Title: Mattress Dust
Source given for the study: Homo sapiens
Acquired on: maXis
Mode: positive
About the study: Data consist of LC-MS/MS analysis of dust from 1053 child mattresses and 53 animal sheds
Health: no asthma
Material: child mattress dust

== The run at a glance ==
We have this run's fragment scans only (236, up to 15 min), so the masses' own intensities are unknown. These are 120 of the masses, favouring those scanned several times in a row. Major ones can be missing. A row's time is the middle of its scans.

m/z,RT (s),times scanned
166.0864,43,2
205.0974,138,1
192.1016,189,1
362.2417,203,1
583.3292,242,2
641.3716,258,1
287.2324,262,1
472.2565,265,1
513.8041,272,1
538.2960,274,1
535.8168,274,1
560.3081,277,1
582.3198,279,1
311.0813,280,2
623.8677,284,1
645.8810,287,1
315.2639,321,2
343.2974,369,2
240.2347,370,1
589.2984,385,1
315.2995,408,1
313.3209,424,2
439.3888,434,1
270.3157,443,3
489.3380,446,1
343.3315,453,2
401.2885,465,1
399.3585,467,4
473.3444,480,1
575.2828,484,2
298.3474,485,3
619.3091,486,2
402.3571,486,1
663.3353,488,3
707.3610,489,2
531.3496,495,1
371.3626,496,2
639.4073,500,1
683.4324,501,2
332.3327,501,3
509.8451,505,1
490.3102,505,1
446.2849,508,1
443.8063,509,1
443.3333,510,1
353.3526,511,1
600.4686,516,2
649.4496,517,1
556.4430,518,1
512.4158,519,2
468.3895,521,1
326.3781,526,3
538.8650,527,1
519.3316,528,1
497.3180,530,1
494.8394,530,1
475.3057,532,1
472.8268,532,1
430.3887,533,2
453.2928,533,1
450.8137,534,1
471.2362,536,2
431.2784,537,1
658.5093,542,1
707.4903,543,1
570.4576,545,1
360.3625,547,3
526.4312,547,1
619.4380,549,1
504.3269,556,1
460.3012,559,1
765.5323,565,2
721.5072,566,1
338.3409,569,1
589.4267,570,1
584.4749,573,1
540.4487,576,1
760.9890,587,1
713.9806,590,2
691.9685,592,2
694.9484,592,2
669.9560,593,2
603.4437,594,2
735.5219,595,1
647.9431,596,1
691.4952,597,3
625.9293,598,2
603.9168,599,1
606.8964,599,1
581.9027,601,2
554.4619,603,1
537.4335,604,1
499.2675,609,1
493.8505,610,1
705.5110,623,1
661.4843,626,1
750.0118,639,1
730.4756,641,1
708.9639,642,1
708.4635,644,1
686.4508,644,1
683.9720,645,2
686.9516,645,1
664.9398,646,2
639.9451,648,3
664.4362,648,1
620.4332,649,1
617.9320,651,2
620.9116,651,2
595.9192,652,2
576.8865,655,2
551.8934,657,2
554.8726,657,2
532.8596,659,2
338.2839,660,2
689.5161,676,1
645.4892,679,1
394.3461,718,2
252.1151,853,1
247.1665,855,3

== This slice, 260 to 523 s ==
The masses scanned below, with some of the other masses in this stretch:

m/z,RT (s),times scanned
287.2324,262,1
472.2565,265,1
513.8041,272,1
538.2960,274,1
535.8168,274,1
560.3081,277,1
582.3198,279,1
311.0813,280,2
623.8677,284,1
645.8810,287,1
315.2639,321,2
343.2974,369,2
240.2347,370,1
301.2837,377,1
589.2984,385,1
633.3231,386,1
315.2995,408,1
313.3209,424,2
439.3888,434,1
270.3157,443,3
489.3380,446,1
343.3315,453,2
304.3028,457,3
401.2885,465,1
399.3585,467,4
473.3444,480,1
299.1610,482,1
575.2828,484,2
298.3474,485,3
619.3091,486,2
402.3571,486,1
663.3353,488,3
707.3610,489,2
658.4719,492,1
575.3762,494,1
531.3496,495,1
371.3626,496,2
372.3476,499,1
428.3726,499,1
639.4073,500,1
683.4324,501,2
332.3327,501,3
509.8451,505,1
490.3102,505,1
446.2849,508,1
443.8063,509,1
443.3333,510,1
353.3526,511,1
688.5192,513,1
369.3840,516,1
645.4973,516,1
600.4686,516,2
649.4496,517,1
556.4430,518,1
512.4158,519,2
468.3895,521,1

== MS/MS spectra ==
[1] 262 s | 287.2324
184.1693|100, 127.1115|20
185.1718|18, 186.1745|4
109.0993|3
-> Likely carboxymethyl-dimethyl-[3-(octanoylamino)propyl]azanium, CCCCCCCC(=O)NCCC[N+](C)(C)CC(=O)[O-] (C15H30N2O3, [M+H]+). Confidence 0.82.
Annotated peaks:
  127.1115 = C8H15O+ (piece *C(=O)CCCCCCC)
  184.1693 = C11H22NO+ (piece *CCCNC(=O)CCCCCCC)
Possible structures for C15H30N2O3 [M+H]+ (probability):
  carboxymethyl-dimethyl-[3-(octanoylamino)propyl]azanium, CCCCCCCC(=O)NCCC[N+](C)(C)CC(=O)[O-]: 0.82
  not listed: 0.18

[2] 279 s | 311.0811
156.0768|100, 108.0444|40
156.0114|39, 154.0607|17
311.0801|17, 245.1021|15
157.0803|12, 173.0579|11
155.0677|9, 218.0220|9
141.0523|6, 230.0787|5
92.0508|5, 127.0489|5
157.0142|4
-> Likely Sulfadimethoxine, COc1cc(NS(=O)(=O)c2ccc(N)cc2)nc(OC)n1 (C12H14N4O4S, [M+H]+). Confidence 0.78.
Annotated peaks:
  92.0508 = C6H6N+ (piece *c1ccc(N)cc1)
  108.0444 = C6H6NO+
  127.0489 = C5H7N2O2+
  154.0607 = C6H8N3O2+ (piece *Nc1cc(OC)nc(OC)n1)
  156.0114 = C6H6NO2S+ (piece *S(=O)(=O)c1ccc(N)cc1)
  156.0768 = C6H10N3O2+ (piece *Nc1cc(OC)nc(OC)n1)
  245.1021 = C12H13N4O2+ (H2O2S lost)
  311.0801 = C12H15N4O4S+ (precursor)
Possible structures for C12H14N4O4S [M+H]+ (probability):
  Sulfadimethoxine, COc1cc(NS(=O)(=O)c2ccc(N)cc2)nc(OC)n1: 0.78
  sulphamoprine, COc1cc(OC)nc(NS(=O)(=O)c2ccc(N)cc2)n1: 0.09
  Sulfadoxine, COc1ncnc(NS(=O)(=O)c2ccc(N)cc2)c1OC: 0.05
  not listed: 0.08

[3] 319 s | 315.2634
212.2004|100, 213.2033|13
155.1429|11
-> [M+H]+ of C17H34N2O3; best candidate, uncertain: 2-[3-(decanoylamino)propyl-dimethylazaniumyl]acetate, CCCCCCCCCC(=O)NCCC[N+](C)(C)CC(=O)[O-]. Confidence 0.54.
Annotated peaks:
  155.1429 = C10H19O+
  212.2004 = C13H26NO+
Possible structures for C17H34N2O3 [M+H]+ (probability):
  2-[3-(decanoylamino)propyl-dimethylazaniumyl]acetate, CCCCCCCCCC(=O)NCCC[N+](C)(C)CC(=O)[O-]: 0.54
  not listed: 0.46

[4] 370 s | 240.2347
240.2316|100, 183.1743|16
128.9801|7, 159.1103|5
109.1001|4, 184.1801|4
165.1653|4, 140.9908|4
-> Ion formula probably C15H30NO+. Confidence 0.72.
Annotated peaks:
  109.1001 = C8H13+
  165.1653 = C12H21+ (C3H9NO lost)
  183.1743 = C12H23O+ (C3H7N lost)
  240.2316 = C15H30NO+ (precursor)

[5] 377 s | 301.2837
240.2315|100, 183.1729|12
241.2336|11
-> [M+H]+ of C17H36N2O2; a weak lead is lauramidopropyl dimethylamine oxide, CCCCCCCCCCCC(=O)NCCC[N+](C)(C)[O-] or something close to it. Confidence 0.61. Likely class: Fatty Acyls.
Annotated peaks:
  183.1729 = C12H23O+
  240.2315 = C15H30NO+ (C2H7NO lost)

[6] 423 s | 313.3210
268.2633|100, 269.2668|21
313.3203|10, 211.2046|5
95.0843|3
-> [M+H]+ of C19H40N2O; probably N-[3-(dimethylamino)propyl]tetradecanamide, CCCCCCCCCCCCCC(=O)NCCCN(C)C or a near isomer. Confidence 0.81. Likely class: Fatty Acyls.
Annotated peaks:
  211.2046 = C14H27O+
  268.2633 = C17H34NO+ (C2H7N lost)
  313.3203 = C19H41N2O+ (precursor)

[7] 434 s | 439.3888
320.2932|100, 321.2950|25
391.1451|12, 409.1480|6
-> Ion formula probably C26H51N2O3+. Confidence 0.50.
Annotated peaks:
  320.2932 = C21H38NO+
Possible structures for C26H51N2O3 [M]+ (probability):
  CCCCCC=CCC=CCCCCCCCC(=O)NCCC[N+](C)(C)CC(O)CO: 0.27
  not listed: 0.73

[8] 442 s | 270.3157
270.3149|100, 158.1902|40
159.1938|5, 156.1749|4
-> Likely Dimethyldioctylammonium, CCCCCCCC[N+](C)(C)CCCCCCCC (C18H40N, [M]+). Confidence 0.83.
Annotated peaks:
  156.1749 = C10H22N+
  158.1902 = C10H24N+
  270.3149 = C18H40N+ (precursor)
Possible structures for C18H40N [M]+ (probability):
  Dimethyldioctylammonium, CCCCCCCC[N+](C)(C)CCCCCCCC: 0.83
  not listed: 0.17

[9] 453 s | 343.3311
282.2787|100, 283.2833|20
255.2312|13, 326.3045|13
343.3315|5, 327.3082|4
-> Likely formula C20H42N2O2 ([M+H]+, ion C20H43N2O2+). Confidence 0.99.
Annotated peaks:
  255.2312 = C16H31O2+ (C4H12N2 lost)
  282.2787 = C18H36NO+ (C2H7NO lost)
  326.3045 = C20H40NO2+ (NH3 lost)
  343.3315 = C20H43N2O2+ (precursor)

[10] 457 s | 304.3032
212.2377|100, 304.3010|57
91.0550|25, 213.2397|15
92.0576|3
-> Ion formula probably C21H38N+. Confidence 0.79.
Annotated peaks:
  91.0550 = C7H7+
  212.2377 = C14H30N+ (C7H8 lost)
  304.3010 = C21H38N+ (precursor)

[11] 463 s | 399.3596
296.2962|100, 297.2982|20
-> [M+H]+ of C23H46N2O3; probably pendecamaine, CCCCCCCCCCCCCCCC(=O)NCCC[N+](C)(C)CC(=O)[O-] or a near isomer. Confidence 0.80.
Annotated peaks:
  296.2962 = C19H38NO+

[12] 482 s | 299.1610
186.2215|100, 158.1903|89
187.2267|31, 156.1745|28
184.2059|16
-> Ion formula probably C19H23O3+. May be an in-source fragment.

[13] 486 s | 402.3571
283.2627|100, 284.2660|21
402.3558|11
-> [M]+ of C23H48NO4; probably 2-hexadecanoyloxyethyl-bis(2-hydroxyethyl)-methylazanium, CCCCCCCCCCCCCCCC(=O)OCC[N+](C)(CCO)CCO or a near isomer. Confidence 0.70.
Annotated peaks:
  283.2627 = C18H35O2+
  402.3558 = C23H48NO4+ (precursor)

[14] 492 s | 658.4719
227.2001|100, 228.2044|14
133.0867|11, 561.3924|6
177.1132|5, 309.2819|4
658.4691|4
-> [M+NH4]+ of C32H64O12; probably CCCCCCCCCCCC(=O)OCCOCCOCCOCCOCCOCCOCCOCCOCCOCCO or a near isomer. Confidence 0.74.
Annotated peaks:
  227.2001 = C14H27O2+
  309.2819 = C20H37O2+
  658.4691 = C32H68NO12+ (precursor)

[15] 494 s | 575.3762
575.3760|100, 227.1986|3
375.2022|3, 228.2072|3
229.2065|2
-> Ion formula probably C28H56NaO10+. A better scan would help confirm this. Confidence 0.70.
Annotated peaks:
  227.1986 = C14H27O2+
  375.2022 = C16H32NaO8+
  575.3760 = C28H56NaO10+ (precursor)
Possible structures for C28H56O10 [M+Na]+ (probability):
  CCCCCCCCCCCC(=O)OCCOCCOCCOCCOCCOCCOCCOCCO: 0.24
  not listed: 0.76

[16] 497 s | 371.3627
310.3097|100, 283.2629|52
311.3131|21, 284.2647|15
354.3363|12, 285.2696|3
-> Likely formula C22H46N2O2 ([M+H]+, ion C22H47N2O2+). Confidence 0.98.
Annotated peaks:
  283.2629 = C18H35O2+ (C4H12N2 lost)
  310.3097 = C20H40NO+ (C2H7NO lost)
  354.3363 = C22H44NO2+ (NH3 lost)

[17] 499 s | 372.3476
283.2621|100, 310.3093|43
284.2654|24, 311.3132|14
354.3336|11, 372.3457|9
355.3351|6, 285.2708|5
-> Likely formula C22H45NO3 ([M+H]+, ion C22H46NO3+). Confidence 0.82.
Annotated peaks:
  283.2621 = C18H35O2+ (C4H11NO lost)
  310.3093 = C20H40NO+ (C2H6O2 lost)
  354.3336 = C22H44NO2+ (H2O lost)
  372.3457 = C22H46NO3+ (precursor)
Possible structures for C22H46NO3 [M]+ (probability):
  2-hexadecanoyloxyethyl-(2-hydroxyethyl)-dimethylazanium, CCCCCCCCCCCCCCCC(=O)OCC[N+](C)(C)CCO: 0.11
  not listed: 0.89

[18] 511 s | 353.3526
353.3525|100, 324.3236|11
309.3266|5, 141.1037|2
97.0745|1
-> Likely formula C22H44N2O ([M+H]+, ion C22H45N2O+). Confidence 0.75.
Annotated peaks:
  97.0745 = C5H9N2+
  141.1037 = C7H13N2O+
  309.3266 = C20H41N2+ (C2H4O lost)
  324.3236 = C21H42NO+ (CH3N lost)
  353.3525 = C22H45N2O+ (precursor)
Possible structures (probability):
  2-(2-heptadecyl-4,5-dihydroimidazol-1-yl)ethanol, CCCCCCCCCCCCCCCCCC1=NCCN1CCO as [M+H]+: 0.43
  CCCCCCCCCCCCCCCC1=NCC[N+]1(CC)CCO as [M]+: 0.04
  not listed: 0.53

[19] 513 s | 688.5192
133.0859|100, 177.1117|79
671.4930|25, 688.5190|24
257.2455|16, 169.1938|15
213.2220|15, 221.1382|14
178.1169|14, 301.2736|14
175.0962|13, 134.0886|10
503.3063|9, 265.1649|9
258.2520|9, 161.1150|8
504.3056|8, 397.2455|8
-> [M+NH4]+ of C34H70O12; a weak lead is CCCCCCCCCCCCOCCOCCOCCOCCOCCOCCOCCOCCOCCOCCOCCO or something close to it. Confidence 0.61. Likely class: Organooxygen compounds.
Annotated peaks:
  169.1938 = C12H25+
  175.0962 = C8H15O4+
  213.2220 = C14H29O+
  221.1382 = C10H21O5+
  257.2455 = C16H33O2+
  265.1649 = C12H25O6+
  301.2736 = C18H37O3+
  503.3063 = C22H47O12+
  504.3056 = C21H46NO12+
  671.4930 = C34H71O12+ (NH3 lost)
  688.5190 = C34H74NO12+ (precursor)

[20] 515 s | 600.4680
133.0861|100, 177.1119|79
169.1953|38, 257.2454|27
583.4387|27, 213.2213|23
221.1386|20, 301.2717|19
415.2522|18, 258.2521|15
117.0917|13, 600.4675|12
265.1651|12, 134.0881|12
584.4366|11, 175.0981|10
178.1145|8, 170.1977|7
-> [M+NH4]+ of C30H62O10; a weak lead is Polidocanol, CCCCCCCCCCCCOCCOCCOCCOCCOCCOCCOCCOCCOCCO or something close to it. Confidence 0.58.
Annotated peaks:
  117.0917 = C6H13O2+
  169.1953 = C12H25+
  175.0981 = C8H15O4+
  213.2213 = C14H29O+
  221.1386 = C10H21O5+
  257.2454 = C16H33O2+
  265.1651 = C12H25O6+
  301.2717 = C18H37O3+
  415.2522 = C18H39O10+
  583.4387 = C30H63O10+ (NH3 lost)
  584.4366 = C29H62NO10+ (CH4 lost)
  600.4675 = C30H66NO10+ (precursor)

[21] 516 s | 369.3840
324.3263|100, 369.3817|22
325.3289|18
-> [M+H]+ of C23H48N2O; probably Stearamidopropyl dimethylamine, CCCCCCCCCCCCCCCCCC(=O)NCCCN(C)C or a near isomer. Confidence 0.80.
Annotated peaks:
  324.3263 = C21H42NO+ (C2H7N lost)
  369.3817 = C23H49N2O+ (precursor)

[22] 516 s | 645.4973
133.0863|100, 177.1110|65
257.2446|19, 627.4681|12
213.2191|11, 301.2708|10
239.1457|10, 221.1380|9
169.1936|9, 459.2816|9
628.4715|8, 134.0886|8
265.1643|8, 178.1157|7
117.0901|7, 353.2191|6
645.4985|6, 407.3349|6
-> Tentative formulas, best first: C35H69N2O8+, score 0.32. Low-mass fragments fit 169.1936 C12H25+.

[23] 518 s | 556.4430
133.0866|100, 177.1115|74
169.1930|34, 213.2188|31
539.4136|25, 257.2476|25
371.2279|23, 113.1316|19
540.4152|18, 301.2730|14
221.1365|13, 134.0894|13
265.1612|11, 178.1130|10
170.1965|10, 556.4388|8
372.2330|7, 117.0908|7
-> [M+NH4]+ of C28H58O9; a weak lead is Octaethylene glycol monododecyl ether, CCCCCCCCCCCCOCCOCCOCCOCCOCCOCCOCCOCCO or something close to it. Confidence 0.60. Likely class: Organooxygen compounds.
Annotated peaks:
  113.1316 = C8H17+
  117.0908 = C6H13O2+
  169.1930 = C12H25+
  213.2188 = C14H29O+
  221.1365 = C10H21O5+
  257.2476 = C16H33O2+
  301.2730 = C18H37O3+
  371.2279 = C16H35O9+
  539.4136 = C28H59O9+ (NH3 lost)
  540.4152 = C27H58NO9+ (CH4 lost)
  556.4388 = C28H62NO9+ (precursor)

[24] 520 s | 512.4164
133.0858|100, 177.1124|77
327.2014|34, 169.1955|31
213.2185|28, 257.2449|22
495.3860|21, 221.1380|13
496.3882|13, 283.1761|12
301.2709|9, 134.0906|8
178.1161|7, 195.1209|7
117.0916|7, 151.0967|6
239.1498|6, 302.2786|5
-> [M+NH4]+ of C26H54O8; a weak lead is Dodecylheptaglycol, CCCCCCCCCCCCOCCOCCOCCOCCOCCOCCOCCO or something close to it. Confidence 0.64.
Annotated peaks:
  117.0916 = C6H13O2+
  151.0967 = C6H15O4+
  169.1955 = C12H25+
  195.1209 = C8H19O5+
  221.1380 = C10H21O5+
  239.1498 = C10H23O6+
  257.2449 = C16H33O2+
  283.1761 = C12H27O7+
  327.2014 = C14H31O8+
  495.3860 = C26H55O8+ (NH3 lost)
  496.3882 = C25H54NO8+ (CH4 lost)

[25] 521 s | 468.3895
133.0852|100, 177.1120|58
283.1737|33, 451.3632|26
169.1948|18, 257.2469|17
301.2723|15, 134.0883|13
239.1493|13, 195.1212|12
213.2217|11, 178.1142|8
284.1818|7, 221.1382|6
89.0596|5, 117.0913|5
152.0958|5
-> [M+NH4]+ of C24H50O7; a weak lead is Hexaethylene glycol monododecyl ether, CCCCCCCCCCCCOCCOCCOCCOCCOCCOCCO or something close to it. Confidence 0.54.
Annotated peaks:
  117.0913 = C6H13O2+
  169.1948 = C12H25+
  195.1212 = C8H19O5+
  213.2217 = C14H29O+
  239.1493 = C10H23O6+
  257.2469 = C16H33O2+
  283.1737 = C12H27O7+
  451.3632 = C24H51O7+ (NH3 lost)

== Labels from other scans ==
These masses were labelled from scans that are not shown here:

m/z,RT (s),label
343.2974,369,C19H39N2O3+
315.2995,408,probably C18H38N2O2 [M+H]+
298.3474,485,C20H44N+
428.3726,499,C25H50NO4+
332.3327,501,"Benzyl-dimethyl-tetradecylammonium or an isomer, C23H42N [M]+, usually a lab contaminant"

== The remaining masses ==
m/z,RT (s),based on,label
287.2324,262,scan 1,"likely carboxymethyl-dimethyl-[3-(octanoylamino)propyl]azanium, C15H30N2O3 [M+H]+, usually a lab contaminant"
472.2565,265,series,"probably a PEG-type polymer or detergent, one of a series with steps of C2H4O"
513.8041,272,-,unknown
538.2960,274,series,"probably a PEG-type polymer or detergent, one of a series with steps of C2H4O"
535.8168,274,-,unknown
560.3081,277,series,"probably a PEG-type polymer or detergent, one of a series with steps of C2H4O"
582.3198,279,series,"probably a PEG-type polymer or detergent, one of a series with steps of C2H4O"
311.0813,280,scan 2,"likely Sulfadimethoxine, C12H14N4O4S [M+H]+, often an added standard"
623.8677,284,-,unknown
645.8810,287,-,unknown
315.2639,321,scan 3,"tentatively 2-[3-(decanoylamino)propyl-dimethylazaniumyl]acetate, C17H34N2O3 [M+H]+, usually a lab contaminant"
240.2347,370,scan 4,tentatively C15H30NO+
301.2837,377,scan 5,"tentatively lauramidopropyl dimethylamine oxide or an isomer, C17H36N2O2 [M+H]+, usually a lab contaminant"
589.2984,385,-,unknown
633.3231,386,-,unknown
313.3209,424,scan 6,"likely N-[3-(dimethylamino)propyl]tetradecanamide or an isomer, C19H40N2O [M+H]+, usually a lab contaminant"
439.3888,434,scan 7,tentatively C26H51N2O3+
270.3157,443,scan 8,"likely Dimethyldioctylammonium, C18H40N [M]+, usually a lab contaminant"
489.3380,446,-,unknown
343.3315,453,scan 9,probably C20H42N2O2 [M+H]+
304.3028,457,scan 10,tentatively C21H38N+
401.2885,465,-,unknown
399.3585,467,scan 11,"likely pendecamaine or an isomer, C23H46N2O3 [M+H]+, usually a lab contaminant"
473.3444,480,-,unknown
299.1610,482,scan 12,tentatively C19H23O3+
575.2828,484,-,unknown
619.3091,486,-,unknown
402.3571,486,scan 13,"likely 2-hexadecanoyloxyethyl-bis(2-hydroxyethyl)-methylazanium or an isomer, C23H48NO4 [M]+, usually a lab contaminant"
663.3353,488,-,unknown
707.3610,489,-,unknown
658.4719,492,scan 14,"likely CCCCCCCCCCCC(=O)OCCOCCOCCOCCOCCOCCOCCOCCOCCOCCO or an isomer, C32H64O12 [M+NH4]+, usually a lab contaminant"
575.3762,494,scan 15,tentatively C28H56NaO10+
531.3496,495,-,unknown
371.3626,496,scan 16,probably C22H46N2O2 [M+H]+
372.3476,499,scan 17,probably C22H45NO3 [M+H]+
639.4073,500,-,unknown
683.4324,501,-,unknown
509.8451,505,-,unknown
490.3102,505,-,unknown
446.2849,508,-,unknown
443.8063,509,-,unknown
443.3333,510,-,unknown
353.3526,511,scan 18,probably C22H44N2O [M+H]+
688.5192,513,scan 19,"tentatively CCCCCCCCCCCCOCCOCCOCCOCCOCCOCCOCCOCCOCCOCCOCCO or an isomer, C34H70O12 [M+NH4]+, usually a lab contaminant"
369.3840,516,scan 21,"likely Stearamidopropyl dimethylamine or an isomer, C23H48N2O [M+H]+, usually a lab contaminant"
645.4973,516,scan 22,unknown
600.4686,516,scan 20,"tentatively Polidocanol or an isomer, C30H62O10 [M+NH4]+, usually a lab contaminant"
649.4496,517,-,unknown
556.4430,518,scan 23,"tentatively Octaethylene glycol monododecyl ether or an isomer, C28H58O9 [M+NH4]+, usually a lab contaminant"
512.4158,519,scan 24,"tentatively Dodecylheptaglycol or an isomer, C26H54O8 [M+NH4]+, usually a lab contaminant"
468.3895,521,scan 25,"tentatively Hexaethylene glycol monododecyl ether or an isomer, C24H50O7 [M+NH4]+, usually a lab contaminant"